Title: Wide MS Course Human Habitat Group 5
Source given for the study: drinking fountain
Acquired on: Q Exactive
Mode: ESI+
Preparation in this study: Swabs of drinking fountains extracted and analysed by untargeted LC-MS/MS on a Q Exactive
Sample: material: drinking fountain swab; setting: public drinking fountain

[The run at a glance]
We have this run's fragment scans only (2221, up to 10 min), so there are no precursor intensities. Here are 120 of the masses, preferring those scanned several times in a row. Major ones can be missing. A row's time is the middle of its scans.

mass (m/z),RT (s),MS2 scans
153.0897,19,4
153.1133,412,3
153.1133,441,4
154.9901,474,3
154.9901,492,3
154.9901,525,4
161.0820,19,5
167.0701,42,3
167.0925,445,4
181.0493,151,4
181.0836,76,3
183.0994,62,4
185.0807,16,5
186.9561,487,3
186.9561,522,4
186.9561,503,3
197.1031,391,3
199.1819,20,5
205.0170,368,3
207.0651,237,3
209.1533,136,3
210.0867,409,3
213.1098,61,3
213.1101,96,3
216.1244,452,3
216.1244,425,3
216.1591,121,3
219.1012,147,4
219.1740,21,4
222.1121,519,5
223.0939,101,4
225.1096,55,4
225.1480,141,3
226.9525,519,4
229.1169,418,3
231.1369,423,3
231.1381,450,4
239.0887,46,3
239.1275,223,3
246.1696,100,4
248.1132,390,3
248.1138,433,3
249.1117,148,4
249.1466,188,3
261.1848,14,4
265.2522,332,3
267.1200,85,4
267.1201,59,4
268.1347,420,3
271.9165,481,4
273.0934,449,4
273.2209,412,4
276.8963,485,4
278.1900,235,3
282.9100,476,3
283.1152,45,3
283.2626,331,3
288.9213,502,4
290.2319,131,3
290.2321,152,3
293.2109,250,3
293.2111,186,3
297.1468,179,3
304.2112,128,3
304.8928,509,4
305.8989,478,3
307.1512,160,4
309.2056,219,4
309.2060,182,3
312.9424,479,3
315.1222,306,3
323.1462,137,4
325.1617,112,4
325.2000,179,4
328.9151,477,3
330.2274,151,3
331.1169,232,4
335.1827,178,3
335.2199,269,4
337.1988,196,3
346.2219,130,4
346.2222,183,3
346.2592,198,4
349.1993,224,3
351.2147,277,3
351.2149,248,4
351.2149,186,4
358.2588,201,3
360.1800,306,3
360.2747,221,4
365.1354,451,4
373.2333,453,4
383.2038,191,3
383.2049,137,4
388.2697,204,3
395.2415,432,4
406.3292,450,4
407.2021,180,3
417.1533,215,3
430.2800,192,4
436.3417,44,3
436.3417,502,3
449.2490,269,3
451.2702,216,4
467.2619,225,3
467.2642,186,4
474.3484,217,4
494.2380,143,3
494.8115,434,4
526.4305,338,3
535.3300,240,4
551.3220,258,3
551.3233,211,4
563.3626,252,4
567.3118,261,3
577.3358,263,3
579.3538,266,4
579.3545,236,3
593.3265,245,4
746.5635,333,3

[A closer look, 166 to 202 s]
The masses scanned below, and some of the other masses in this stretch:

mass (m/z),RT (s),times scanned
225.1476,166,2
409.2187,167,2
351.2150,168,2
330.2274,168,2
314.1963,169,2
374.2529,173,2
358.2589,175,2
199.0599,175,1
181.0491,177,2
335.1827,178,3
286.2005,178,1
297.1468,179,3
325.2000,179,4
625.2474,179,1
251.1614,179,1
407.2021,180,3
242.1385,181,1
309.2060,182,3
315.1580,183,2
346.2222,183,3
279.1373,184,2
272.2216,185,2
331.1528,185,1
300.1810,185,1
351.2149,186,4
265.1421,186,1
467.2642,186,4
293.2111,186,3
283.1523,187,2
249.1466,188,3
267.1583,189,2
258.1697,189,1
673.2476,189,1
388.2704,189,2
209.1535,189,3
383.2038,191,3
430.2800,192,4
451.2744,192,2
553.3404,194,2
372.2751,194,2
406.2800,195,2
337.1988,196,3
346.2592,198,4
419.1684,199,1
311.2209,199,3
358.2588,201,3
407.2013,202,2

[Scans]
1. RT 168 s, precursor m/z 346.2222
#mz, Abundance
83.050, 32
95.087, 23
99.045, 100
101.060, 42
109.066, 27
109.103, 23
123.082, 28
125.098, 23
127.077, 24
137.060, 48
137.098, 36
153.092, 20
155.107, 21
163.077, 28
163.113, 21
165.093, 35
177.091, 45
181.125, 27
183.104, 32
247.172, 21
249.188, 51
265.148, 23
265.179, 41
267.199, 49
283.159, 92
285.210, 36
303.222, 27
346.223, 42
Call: Composition C17H32NO6+; not identified further.

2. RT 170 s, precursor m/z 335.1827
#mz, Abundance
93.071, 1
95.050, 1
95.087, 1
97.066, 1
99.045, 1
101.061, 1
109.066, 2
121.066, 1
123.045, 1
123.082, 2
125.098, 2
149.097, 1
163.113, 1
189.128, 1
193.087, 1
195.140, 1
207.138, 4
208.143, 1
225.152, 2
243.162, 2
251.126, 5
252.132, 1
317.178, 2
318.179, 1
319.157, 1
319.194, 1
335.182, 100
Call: Best ion formula, uncertain: C17H28NaO5+. This scan alone may not settle the call.

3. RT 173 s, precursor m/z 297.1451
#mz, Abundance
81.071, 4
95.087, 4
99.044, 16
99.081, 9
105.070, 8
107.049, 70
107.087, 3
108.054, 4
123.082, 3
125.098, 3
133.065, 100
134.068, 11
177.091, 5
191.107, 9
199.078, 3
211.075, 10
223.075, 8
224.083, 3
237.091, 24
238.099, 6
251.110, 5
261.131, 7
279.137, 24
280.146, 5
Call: Low-mass fragments fit 107.049 C7H7O+, 105.070 C8H9+, 99.081 C6H11O+, 99.044 C5H7O2+. Ranked ion formulas (unconfirmed): C14H21N2O5+, score 0.28; C17H22NaO3+, score 0.09. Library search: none.

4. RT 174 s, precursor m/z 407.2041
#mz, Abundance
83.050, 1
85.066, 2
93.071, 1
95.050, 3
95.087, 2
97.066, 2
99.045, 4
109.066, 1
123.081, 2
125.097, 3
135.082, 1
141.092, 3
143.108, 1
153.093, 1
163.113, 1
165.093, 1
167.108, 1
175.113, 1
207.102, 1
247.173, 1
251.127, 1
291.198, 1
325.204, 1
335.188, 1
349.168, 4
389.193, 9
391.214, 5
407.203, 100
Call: Composition C20H32NaO7+; not identified further. This scan alone may not settle the call.

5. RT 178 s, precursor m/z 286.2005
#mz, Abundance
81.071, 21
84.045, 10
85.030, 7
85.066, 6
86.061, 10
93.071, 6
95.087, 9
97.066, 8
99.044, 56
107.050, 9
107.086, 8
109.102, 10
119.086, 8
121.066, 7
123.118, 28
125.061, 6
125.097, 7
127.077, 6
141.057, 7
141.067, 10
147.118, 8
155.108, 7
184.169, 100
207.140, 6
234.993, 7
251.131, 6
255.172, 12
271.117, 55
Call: Composition C15H28NO4+; not identified further. (p = 0.90).
Peak formulas, by exact mass: m/z 184.169 C11H22NO+; m/z 155.108 C9H15O2+; m/z 121.066 C8H9O+; m/z 119.086 C9H11+; m/z 107.086 C8H11+; m/z 99.044 C5H7O2+; m/z 95.087 C7H11+; m/z 93.071 C7H9+; m/z 84.045 C4H6NO+

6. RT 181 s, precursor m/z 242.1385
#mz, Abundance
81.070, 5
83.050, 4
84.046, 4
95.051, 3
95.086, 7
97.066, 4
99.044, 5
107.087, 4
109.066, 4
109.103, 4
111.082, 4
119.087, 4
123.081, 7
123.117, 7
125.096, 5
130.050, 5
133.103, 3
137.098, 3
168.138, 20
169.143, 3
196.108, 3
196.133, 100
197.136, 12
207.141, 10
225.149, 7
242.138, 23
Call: C12H20NO4+; most likely C12H19NO4 as [M+H]+. No structure assigned. (p = 0.80).
Peak formulas, by exact mass: m/z 242.138 C12H20NO4+ (precursor); m/z 196.133 C11H18NO2+ (CH2O2 lost); m/z 168.138 C10H18NO+ (C2H2O3 lost); m/z 130.050 C5H8NO3+; m/z 123.117 C9H15+; m/z 99.044 C5H7O2+; m/z 95.086 C7H11+; m/z 81.070 C6H9+
Candidates for C12H19NO4 [M+H]+, with the chance of each: 0.07 CCC(C)(C)C(=O)C(=O)N1CCCC1C(=O)O; 0.04 CCCCCCC(=O)N1C(=O)CCC1C(=O)O (in silico); 0.89 none of these

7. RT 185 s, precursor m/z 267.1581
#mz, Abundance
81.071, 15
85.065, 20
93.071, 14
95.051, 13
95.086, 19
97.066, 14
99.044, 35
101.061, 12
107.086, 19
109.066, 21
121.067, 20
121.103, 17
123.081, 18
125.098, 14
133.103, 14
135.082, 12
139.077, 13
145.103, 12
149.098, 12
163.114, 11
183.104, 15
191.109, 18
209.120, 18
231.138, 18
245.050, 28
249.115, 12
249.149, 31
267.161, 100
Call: Composition C15H23O4+; not identified further. This scan alone may not settle the call.

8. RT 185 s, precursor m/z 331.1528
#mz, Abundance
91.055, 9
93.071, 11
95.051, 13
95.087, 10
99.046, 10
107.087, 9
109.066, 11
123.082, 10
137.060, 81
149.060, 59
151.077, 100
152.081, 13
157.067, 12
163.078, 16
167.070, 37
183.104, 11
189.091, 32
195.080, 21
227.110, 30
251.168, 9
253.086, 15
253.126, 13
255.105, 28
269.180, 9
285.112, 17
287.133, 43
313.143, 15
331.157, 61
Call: Losses from the precursor: H2O to 313.143, C2H6O to 285.112. No formula scored well. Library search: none.

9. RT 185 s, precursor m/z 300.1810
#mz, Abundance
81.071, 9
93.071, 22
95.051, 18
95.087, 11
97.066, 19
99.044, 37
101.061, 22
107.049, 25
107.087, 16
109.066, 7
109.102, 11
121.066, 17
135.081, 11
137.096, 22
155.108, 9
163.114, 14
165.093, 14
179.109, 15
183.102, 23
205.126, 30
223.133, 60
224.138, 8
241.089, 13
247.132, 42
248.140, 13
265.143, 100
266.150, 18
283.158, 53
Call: C15H26NO5+; most likely C15H22O5 as [M+NH4]+. No structure assigned. (p = 0.98).
Peak formulas, by exact mass: m/z 266.150 C15H22O4+•; m/z 265.143 C15H21O4+ (H2O + NH3 lost); m/z 248.140 C15H20O3+•; m/z 247.132 C15H19O3+ (2 H2O + NH3 lost); m/z 223.133 C13H19O3+ (C2H7NO2 lost); m/z 183.102 C10H15O3+; m/z 155.108 C9H15O2+; m/z 137.096 C9H13O+; m/z 135.081 C9H11O+; m/z 109.102 C8H13+; m/z 107.049 C7H7O+; m/z 99.044 C5H7O2+; m/z 95.087 C7H11+; m/z 81.071 C6H9+

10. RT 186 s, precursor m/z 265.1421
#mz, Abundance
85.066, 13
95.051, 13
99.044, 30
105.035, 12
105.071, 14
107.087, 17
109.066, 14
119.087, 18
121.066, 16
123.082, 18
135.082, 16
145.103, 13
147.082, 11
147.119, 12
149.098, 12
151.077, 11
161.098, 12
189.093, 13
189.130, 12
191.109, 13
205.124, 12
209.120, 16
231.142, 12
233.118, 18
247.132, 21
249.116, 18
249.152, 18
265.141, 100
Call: Losses from the precursor: H2O to 247.132. Low-mass fragments fit 99.044 C5H7O2+. Ranked ion formulas (unconfirmed): C15H21O4+, score 0.21. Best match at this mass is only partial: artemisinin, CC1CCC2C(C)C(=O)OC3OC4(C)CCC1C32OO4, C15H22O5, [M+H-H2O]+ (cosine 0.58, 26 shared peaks).

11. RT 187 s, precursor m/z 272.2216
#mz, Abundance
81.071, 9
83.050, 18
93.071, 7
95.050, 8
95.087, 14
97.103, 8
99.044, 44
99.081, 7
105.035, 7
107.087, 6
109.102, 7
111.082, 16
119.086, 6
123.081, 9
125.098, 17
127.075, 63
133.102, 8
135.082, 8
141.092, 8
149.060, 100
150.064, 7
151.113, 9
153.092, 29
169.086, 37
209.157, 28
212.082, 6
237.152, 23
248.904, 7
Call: Composition C15H30NO3+; not identified further. This scan alone may not settle the call.

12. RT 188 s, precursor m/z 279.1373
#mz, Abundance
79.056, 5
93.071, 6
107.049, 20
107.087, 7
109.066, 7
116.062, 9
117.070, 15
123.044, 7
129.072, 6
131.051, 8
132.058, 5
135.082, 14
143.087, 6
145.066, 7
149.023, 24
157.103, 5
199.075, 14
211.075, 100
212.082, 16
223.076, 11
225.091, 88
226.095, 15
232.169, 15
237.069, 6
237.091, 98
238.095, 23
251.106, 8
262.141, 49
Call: Losses from the precursor: C3H6 to 237.091, C4H8 to 223.076, C5H8 to 211.075. Ranked ion formulas (unconfirmed): C19H19O2+, score 0.91; C11H23N2O4S+, score 0.08. Under C19H19O2+: peaks explained: 251.106 C17H15O2+, 237.091 C16H13O2+, 225.091 C15H13O2+, 223.076 C15H11O2+, 211.075 C14H11O2+, 199.075 C13H11O2+, 123.044 C7H7O2+, 117.070 C9H9+, 107.049 C7H7O+. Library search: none.

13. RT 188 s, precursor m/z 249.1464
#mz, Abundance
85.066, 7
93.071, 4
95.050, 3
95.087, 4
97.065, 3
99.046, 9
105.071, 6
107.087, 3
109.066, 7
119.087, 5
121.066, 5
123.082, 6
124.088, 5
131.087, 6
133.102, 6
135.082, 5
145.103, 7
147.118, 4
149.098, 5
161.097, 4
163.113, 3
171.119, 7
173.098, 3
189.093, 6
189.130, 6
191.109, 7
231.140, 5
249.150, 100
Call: Low-mass fragments fit 97.065 C6H9O+, 95.050 C6H7O+, 93.071 C7H9+. No formula scored well. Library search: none.

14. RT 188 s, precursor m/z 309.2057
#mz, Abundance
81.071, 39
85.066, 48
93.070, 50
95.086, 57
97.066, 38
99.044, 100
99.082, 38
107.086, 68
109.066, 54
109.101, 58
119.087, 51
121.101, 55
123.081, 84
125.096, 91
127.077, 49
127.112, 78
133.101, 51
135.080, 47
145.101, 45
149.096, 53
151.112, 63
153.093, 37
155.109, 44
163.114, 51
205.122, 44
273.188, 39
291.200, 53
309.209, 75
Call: Composition C18H29O4+; not identified further.

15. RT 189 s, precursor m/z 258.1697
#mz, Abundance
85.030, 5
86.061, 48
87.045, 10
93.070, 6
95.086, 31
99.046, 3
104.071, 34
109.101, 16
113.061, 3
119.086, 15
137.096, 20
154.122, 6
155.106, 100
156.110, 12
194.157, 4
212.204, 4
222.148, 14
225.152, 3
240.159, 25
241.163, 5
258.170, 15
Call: C13H24NO4+; most likely C13H23NO4 as [M+H]+. No structure assigned. (p = 0.89).
Peak formulas, by exact mass: m/z 258.170 C13H24NO4+ (precursor); m/z 240.159 C13H22NO3+ (H2O lost); m/z 222.148 C13H20NO2+ (2 H2O lost); m/z 155.106 C9H15O2+; m/z 154.122 C9H16NO+; m/z 137.096 C9H13O+; m/z 119.086 C9H11+; m/z 109.101 C8H13+; m/z 104.071 C4H10NO2+; m/z 95.086 C7H11+; m/z 93.070 C7H9+; m/z 87.045 C4H7O2+; m/z 86.061 C4H8NO+

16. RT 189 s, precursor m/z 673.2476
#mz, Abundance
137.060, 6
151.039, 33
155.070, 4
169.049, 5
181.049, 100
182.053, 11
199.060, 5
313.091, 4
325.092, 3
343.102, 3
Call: Composition C34H41O14+; not identified further. (p = 0.97).
Peak formulas, by exact mass: m/z 199.060 C9H11O5+; m/z 181.049 C9H9O4+; m/z 169.049 C8H9O4+; m/z 151.039 C8H7O3+; m/z 137.060 C8H9O2+

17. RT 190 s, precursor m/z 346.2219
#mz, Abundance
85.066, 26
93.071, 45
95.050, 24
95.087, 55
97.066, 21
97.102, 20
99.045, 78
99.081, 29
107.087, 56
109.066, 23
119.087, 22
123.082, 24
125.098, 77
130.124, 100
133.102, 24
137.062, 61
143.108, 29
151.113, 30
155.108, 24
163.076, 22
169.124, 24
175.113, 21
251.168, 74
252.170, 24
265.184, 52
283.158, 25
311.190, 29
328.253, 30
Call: Best ion formula, uncertain: C17H32NO6+.

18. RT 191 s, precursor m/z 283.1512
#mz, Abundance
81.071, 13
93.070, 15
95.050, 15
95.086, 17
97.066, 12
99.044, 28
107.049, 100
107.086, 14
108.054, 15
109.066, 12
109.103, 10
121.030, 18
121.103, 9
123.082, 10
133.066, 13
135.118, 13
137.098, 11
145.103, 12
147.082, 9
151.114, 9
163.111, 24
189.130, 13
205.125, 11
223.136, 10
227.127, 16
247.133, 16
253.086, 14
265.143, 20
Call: Losses from the precursor: H2O to 265.143. Low-mass fragments fit 107.086 C8H11+, 99.044 C5H7O2+, 95.086 C7H11+, 93.070 C7H9+. No formula scored well. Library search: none.

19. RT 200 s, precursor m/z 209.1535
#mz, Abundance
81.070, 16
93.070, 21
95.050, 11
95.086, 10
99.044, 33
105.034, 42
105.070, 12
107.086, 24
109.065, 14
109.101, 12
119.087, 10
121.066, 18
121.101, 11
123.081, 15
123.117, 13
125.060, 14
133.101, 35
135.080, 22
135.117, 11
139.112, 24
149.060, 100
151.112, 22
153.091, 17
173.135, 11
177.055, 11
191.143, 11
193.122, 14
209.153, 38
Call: C13H21O2+; most likely C13H20O2 as [M+H]+. No structure assigned. (p = 0.82).
Peak formulas, by exact mass: m/z 209.153 C13H21O2+ (precursor); m/z 193.122 C12H17O2+ (CH4 lost); m/z 191.143 C13H19O+ (H2O lost); m/z 153.091 C9H13O2+ (C4H8 lost); m/z 151.112 C10H15O+ (C3H6O lost); m/z 139.112 C9H15O+ (C4H6O lost); m/z 135.117 C10H15+ (C3H6O2 lost); m/z 135.080 C9H11O+ (C4H10O lost); m/z 133.101 C10H13+ (C3H8O2 lost); m/z 125.060 C7H9O2+ (C6H12 lost); m/z 123.117 C9H15+ (C4H6O2 lost); m/z 121.101 C9H13+ (C4H8O2 lost); m/z 109.101 C8H13+; m/z 109.065 C7H9O+; m/z 107.086 C8H11+; m/z 105.070 C8H9+; m/z 105.034 C7H5O+; m/z 99.044 C5H7O2+; m/z 95.086 C7H11+; m/z 95.050 C6H7O+; m/z 93.070 C7H9+; m/z 81.070 C6H9+
Candidates for C13H20O2 [M+H]+, with the chance of each: 0.12 CC(=O)C=CC12OC1(C)CCCC2(C)C; 0.06 CC1=CC(=O)CC(C)(C)C1C=CC(C)O; 0.82 none of these

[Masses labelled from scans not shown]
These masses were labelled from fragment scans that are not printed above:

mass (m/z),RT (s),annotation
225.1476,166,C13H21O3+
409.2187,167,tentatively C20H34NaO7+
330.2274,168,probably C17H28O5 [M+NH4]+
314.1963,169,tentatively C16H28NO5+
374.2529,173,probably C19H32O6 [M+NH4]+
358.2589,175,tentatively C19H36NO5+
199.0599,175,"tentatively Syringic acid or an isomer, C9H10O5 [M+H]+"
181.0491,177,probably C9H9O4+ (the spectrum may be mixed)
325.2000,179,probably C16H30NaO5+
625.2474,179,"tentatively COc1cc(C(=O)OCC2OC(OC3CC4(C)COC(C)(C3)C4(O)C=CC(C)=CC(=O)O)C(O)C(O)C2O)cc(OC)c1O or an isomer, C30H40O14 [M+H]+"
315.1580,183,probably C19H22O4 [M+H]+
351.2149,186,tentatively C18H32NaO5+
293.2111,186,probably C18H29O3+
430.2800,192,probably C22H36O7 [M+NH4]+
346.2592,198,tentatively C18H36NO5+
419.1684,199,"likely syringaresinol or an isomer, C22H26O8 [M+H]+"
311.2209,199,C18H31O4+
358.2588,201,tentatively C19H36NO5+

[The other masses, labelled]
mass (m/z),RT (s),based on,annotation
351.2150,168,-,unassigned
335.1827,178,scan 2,tentatively C17H28NaO5+
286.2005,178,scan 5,C15H28NO4+
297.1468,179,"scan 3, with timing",probably [M+H-H2O]+ of the molecule that gives 315.1580 (C19H22O4)
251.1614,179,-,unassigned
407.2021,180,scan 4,probably C20H32NaO7+
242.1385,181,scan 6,probably C12H19NO4 [M+H]+
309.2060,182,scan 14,probably C18H29O4+
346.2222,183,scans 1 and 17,probably C17H32NO6+
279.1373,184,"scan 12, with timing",probably [M+H-2H2O]+ of the molecule that gives 315.1580 (C19H22O4)
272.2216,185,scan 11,probably C15H30NO3+
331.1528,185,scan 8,unassigned
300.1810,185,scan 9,probably C15H22O5 [M+NH4]+
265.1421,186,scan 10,unassigned
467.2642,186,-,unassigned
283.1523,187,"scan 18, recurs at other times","unassigned (perhaps background, or a peak's tail)"
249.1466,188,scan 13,unassigned
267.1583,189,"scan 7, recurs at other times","probably C15H23O4+ (perhaps background, or a peak's tail)"
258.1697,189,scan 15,probably C13H23NO4 [M+H]+
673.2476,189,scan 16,C34H41O14+
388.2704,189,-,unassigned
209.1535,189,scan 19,probably C13H20O2 [M+H]+
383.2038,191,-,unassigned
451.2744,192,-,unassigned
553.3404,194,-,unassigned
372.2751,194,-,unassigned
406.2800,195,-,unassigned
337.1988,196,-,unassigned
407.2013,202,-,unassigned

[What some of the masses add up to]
- At 183 s, 3 masses probably come from one molecule, C19H22O4: 315.1580 [M+H]+, 297.1468 [M+H-H2O]+ and 279.1373 [M+H-2H2O]+.